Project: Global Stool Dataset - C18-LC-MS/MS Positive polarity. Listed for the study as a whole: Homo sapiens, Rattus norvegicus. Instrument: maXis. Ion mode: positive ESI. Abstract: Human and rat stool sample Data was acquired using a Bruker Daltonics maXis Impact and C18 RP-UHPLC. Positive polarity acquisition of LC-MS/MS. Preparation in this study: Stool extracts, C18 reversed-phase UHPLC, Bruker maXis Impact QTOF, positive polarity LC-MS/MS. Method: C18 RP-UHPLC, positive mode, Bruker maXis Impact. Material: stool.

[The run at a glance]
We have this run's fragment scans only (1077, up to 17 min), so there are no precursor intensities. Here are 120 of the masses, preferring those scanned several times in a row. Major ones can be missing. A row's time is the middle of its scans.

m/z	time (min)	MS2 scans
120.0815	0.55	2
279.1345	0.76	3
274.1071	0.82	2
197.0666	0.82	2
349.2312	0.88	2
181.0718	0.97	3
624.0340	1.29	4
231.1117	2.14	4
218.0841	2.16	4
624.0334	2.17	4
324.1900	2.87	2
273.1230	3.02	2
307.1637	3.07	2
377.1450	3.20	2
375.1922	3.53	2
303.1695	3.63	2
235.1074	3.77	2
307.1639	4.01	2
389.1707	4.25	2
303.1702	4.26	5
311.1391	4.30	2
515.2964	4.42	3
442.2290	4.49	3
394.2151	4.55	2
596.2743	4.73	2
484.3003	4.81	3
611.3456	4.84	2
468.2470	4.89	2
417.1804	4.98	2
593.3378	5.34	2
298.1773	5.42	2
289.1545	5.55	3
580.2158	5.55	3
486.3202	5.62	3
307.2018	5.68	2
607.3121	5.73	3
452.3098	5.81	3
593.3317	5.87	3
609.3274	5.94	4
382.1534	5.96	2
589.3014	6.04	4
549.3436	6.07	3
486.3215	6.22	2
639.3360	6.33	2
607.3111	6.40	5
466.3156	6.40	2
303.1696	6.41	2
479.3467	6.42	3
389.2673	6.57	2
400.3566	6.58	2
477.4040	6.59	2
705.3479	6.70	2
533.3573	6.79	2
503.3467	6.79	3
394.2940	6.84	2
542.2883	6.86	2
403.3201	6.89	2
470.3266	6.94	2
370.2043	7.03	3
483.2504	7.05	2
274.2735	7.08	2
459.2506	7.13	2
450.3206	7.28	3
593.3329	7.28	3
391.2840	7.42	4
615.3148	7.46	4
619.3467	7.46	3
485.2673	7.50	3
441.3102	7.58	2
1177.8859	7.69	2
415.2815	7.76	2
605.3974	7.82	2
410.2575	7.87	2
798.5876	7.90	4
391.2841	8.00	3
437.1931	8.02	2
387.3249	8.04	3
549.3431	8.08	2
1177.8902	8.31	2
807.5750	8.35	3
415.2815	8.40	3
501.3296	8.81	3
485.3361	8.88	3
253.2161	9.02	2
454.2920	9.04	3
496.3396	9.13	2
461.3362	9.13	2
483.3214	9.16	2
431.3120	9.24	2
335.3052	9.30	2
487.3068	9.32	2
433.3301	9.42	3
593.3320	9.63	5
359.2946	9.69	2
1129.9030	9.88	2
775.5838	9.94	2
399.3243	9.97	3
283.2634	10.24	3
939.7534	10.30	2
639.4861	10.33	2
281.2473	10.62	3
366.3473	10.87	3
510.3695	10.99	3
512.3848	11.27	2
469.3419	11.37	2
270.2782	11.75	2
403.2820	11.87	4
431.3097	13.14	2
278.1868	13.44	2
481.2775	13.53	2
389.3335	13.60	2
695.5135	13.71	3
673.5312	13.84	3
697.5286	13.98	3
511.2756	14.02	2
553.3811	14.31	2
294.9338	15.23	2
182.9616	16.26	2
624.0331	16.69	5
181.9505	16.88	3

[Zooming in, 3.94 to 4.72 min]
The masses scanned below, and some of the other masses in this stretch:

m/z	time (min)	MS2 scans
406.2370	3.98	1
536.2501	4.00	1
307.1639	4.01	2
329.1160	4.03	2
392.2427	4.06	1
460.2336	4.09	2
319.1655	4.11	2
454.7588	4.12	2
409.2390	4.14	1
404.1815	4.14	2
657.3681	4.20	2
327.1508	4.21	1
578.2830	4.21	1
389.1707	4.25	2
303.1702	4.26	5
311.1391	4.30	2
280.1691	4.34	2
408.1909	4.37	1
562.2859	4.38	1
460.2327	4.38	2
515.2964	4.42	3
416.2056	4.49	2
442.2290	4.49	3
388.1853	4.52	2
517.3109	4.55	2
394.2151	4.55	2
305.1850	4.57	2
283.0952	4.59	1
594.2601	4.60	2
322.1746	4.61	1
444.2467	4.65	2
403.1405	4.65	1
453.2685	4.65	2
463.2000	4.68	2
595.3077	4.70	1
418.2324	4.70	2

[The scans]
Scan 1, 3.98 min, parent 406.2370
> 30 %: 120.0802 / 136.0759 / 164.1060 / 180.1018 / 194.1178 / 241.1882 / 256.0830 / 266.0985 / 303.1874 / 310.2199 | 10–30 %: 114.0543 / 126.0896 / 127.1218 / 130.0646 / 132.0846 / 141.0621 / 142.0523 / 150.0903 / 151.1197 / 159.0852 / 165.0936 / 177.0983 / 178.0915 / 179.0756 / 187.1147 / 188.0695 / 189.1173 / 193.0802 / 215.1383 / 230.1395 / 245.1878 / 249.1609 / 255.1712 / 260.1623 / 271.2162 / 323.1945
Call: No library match. Formula: undetermined. Small ions: 136.0759 C8H10NO+, 130.0646 C9H8N+, 127.1218 C7H15N2+, 120.0802 C8H10N+, 114.0543 C5H8NO2+. Possible markers: 136.0759 (tyrosine immonium), 130.0646 (indole methylene), 120.0802 (phenylalanine immonium).

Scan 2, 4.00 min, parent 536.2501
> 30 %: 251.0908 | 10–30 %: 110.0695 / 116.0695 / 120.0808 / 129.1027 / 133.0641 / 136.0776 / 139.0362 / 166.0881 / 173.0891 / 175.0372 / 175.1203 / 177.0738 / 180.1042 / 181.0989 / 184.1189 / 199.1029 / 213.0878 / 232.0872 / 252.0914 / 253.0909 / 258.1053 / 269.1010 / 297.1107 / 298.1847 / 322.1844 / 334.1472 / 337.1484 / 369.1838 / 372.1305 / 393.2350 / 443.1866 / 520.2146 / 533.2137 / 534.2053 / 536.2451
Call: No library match. Formula: undetermined. Small ions: 129.1027 C6H13N2O+, 120.0808 C8H10N+, 116.0695 C5H10NO2+. Possible markers: 120.0808 (phenylalanine immonium).

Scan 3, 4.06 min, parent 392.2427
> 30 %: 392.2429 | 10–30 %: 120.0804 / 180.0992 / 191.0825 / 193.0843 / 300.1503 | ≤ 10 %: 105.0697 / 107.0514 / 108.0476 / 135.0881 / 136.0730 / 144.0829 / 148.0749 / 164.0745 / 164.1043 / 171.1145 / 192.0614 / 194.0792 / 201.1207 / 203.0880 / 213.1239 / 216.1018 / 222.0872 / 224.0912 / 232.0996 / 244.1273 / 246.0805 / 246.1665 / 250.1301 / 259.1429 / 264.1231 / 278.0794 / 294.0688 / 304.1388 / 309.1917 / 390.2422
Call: Best ion formula, uncertain: C22H34NO5+.

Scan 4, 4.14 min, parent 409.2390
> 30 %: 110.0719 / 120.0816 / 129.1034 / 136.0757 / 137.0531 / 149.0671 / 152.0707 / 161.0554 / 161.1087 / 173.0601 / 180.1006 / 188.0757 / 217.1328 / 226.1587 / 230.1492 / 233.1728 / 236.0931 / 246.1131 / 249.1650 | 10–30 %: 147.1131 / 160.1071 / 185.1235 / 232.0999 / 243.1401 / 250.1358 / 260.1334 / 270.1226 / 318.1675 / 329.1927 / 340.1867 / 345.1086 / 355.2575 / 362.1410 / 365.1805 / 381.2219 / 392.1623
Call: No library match. Formula: undetermined. Small ions: 160.1071 C6H14N3O2+, 152.0707 C8H10NO2+, 136.0757 C8H10NO+. Possible markers: 136.0757 (tyrosine immonium).

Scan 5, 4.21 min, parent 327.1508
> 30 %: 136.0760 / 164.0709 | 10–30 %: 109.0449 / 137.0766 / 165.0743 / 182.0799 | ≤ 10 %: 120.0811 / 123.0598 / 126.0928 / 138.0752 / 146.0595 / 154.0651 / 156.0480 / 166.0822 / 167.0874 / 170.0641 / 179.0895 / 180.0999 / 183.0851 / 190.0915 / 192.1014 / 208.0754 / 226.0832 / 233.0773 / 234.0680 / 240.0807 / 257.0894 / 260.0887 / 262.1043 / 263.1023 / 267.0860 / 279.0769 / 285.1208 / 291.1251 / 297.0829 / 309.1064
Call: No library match. Formula: undetermined. Small ions: 136.0760 C8H10NO+, 120.0811 C8H10N+. Possible markers: 136.0760 (tyrosine immonium).

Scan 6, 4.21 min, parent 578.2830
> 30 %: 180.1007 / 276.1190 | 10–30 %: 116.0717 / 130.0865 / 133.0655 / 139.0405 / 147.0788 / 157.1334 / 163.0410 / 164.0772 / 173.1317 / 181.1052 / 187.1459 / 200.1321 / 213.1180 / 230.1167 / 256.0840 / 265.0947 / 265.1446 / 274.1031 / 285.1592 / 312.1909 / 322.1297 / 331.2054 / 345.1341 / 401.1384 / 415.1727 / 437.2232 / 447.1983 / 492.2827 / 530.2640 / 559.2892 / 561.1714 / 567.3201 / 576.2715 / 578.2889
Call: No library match. Formula: undetermined. Losses from the precursor: C3H2O3 to 492.2827. Small ions: 173.1317 C13H17+, 157.1334 C8H17N2O+, 130.0865 C6H12NO2+.

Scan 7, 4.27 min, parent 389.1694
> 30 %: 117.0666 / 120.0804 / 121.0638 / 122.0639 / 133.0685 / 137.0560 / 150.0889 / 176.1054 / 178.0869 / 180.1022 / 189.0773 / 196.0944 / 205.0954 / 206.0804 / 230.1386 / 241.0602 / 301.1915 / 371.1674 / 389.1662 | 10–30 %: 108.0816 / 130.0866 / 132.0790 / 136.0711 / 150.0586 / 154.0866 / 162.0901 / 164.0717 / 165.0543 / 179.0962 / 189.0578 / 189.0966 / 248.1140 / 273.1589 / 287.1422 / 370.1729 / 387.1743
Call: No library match. Formula: undetermined. Small ions: 154.0866 C8H12NO2+, 130.0866 C6H12NO2+, 120.0804 C8H10N+. Possible markers: 120.0804 (phenylalanine immonium).

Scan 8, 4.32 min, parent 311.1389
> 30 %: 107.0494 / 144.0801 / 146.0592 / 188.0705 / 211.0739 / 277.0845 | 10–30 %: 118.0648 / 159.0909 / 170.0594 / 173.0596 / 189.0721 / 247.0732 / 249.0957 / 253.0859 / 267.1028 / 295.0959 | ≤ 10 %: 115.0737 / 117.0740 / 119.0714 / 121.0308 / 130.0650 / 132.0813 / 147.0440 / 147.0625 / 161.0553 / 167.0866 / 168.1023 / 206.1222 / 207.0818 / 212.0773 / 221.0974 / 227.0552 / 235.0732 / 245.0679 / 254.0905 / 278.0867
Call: C18H19N2O3+; most likely C18H18N2O3 as [M+H]+. No structure assigned. Confidence 0.74.
Peak formulas, by exact mass: m/z 107.0494 C7H7O+; m/z 118.0648 C8H8N+ (C10H11NO3 lost); m/z 130.0650 C9H8N+ (C9H11NO3 lost); m/z 132.0813 C9H10N+ (C9H9NO3 lost); m/z 144.0801 C10H10N+ (C8H9NO3 lost); m/z 146.0592 C9H8NO+ (C9H11NO2 lost); m/z 147.0440 C9H7O2+ (C9H12N2O lost); m/z 159.0909 C10H11N2+ (C8H8O3 lost); m/z 168.1023 C9H14NO2+ (C9H5NO lost); m/z 170.0594 C11H8NO+ (C7H11NO2 lost); m/z 173.0596 C11H9O2+ (C7H10N2O lost); m/z 188.0705 C11H10NO2+ (C7H9NO lost); m/z 211.0739 C14H11O2+ (C4H8N2O lost); m/z 235.0732 C16H11O2+ (C2H8N2O lost); m/z 247.0732 C17H11O2+; m/z 253.0859 C16H13O3+ (C2H6N2 lost)
Candidates for C18H18N2O3 [M+H]+, with the chance of each: O=C(O)C(Cc1c[nH]c2ccccc12)NCc1ccc(O)cc1 (0.08); O=C(O)C(Cc1c[nH]c2ccccc12)NCc1ccccc1O (0.08); other (0.84)

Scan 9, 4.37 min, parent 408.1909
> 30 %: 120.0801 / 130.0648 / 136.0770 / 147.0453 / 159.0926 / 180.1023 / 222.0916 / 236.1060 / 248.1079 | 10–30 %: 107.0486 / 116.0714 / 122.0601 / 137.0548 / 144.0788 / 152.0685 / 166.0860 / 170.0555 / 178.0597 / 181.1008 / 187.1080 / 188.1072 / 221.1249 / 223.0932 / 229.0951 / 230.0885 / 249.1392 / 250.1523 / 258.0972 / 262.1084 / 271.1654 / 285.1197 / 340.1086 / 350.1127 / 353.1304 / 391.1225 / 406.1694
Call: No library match. Formula: undetermined. Small ions: 130.0648 C9H8N+, 122.0601 C7H8NO+, 120.0801 C8H10N+. Possible markers: 130.0648 (indole methylene), 120.0801 (phenylalanine immonium).

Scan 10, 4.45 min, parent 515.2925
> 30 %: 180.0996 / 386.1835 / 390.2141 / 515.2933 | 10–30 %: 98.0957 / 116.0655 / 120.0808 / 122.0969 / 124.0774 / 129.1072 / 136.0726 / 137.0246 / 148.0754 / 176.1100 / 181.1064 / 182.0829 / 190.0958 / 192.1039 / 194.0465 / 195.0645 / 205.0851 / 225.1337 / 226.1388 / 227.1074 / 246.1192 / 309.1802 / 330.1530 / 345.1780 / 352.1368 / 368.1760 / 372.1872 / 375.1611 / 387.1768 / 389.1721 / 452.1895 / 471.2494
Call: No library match. Formula: undetermined. Small ions: 122.0969 C8H12N+, 120.0808 C8H10N+, 98.0957 C6H12N+. Possible markers: 120.0808 (phenylalanine immonium).

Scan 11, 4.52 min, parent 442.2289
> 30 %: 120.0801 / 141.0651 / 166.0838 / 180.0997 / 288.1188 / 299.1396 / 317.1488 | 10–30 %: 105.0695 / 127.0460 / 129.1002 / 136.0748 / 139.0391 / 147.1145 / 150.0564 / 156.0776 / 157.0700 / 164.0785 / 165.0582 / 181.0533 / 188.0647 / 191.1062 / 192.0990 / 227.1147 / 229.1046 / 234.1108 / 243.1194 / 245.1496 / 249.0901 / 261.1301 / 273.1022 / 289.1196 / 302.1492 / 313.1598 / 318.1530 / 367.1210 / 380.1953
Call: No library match. Formula: undetermined. Small ions: 141.0651 C6H9N2O2+, 139.0391 C7H7O3+, 120.0801 C8H10N+, 105.0695 C8H9+. Possible markers: 120.0801 (phenylalanine immonium).

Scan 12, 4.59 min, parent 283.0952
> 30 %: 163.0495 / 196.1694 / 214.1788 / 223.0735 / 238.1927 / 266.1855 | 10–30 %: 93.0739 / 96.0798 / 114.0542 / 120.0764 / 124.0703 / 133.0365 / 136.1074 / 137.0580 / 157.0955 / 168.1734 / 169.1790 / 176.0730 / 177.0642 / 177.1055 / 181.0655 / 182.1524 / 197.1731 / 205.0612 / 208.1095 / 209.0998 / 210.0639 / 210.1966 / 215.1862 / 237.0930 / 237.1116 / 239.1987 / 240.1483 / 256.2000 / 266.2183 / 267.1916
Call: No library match. Formula: undetermined. Losses from the precursor: C2H4O2 to 223.0735. Small ions: 114.0542 C5H8NO2+, 96.0798 C6H10N+.

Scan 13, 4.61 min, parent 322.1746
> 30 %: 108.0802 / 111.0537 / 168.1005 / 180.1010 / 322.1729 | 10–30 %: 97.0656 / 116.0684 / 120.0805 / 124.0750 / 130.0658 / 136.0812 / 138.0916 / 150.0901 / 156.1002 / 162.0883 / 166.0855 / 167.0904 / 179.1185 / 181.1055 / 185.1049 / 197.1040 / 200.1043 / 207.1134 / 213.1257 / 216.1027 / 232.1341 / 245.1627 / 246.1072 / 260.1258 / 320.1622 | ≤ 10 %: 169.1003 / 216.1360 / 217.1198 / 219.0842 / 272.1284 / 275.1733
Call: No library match. Formula: undetermined. Small ions: 138.0916 C8H12NO+, 120.0805 C8H10N+, 108.0802 C7H10N+.

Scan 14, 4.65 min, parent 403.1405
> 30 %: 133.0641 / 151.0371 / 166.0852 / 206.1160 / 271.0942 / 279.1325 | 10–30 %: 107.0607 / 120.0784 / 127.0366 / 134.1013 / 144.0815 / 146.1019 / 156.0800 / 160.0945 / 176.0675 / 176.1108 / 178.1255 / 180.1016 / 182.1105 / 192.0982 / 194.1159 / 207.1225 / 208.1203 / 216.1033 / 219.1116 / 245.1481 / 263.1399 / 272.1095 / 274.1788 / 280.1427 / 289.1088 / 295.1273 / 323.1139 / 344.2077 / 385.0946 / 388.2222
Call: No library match. Ranked ion formulas (unconfirmed): C19H20FN4O5+, score 0.10. Small ions: 156.0800 C11H10N+.

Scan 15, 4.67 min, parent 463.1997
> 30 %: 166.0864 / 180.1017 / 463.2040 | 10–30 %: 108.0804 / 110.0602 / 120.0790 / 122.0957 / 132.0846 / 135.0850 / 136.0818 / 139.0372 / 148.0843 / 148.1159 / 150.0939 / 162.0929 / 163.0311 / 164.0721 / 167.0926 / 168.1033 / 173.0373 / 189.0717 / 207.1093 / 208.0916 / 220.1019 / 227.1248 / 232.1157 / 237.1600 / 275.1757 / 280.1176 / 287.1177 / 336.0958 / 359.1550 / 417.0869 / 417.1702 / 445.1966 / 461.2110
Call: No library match. Formula: undetermined. Small ions: 122.0957 C8H12N+, 110.0602 C6H8NO+, 108.0804 C7H10N+.

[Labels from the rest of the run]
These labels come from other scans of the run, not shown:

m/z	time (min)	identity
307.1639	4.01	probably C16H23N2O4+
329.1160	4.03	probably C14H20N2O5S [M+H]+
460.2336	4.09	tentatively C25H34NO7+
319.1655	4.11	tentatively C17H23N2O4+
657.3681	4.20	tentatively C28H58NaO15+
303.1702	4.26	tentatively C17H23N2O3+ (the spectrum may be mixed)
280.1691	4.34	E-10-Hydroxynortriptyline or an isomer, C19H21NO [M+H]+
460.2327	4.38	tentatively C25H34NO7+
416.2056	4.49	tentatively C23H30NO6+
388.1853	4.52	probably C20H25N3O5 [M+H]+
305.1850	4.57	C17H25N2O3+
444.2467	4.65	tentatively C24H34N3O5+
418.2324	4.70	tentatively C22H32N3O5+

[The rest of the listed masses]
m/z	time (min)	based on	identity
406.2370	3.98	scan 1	unknown
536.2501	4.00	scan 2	unknown
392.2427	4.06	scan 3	tentatively C22H34NO5+
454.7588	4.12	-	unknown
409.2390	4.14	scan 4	unknown
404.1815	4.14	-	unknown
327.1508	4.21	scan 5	unknown
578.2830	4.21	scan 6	unknown
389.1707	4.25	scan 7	unknown
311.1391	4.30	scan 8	probably C18H18N2O3 [M+H]+
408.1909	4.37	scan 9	unknown
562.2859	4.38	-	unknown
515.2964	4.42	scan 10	unknown
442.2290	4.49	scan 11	unknown
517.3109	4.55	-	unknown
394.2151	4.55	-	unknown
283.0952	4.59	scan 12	unknown
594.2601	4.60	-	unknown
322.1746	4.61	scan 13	unknown
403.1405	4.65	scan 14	unknown
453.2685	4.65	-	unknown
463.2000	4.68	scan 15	unknown
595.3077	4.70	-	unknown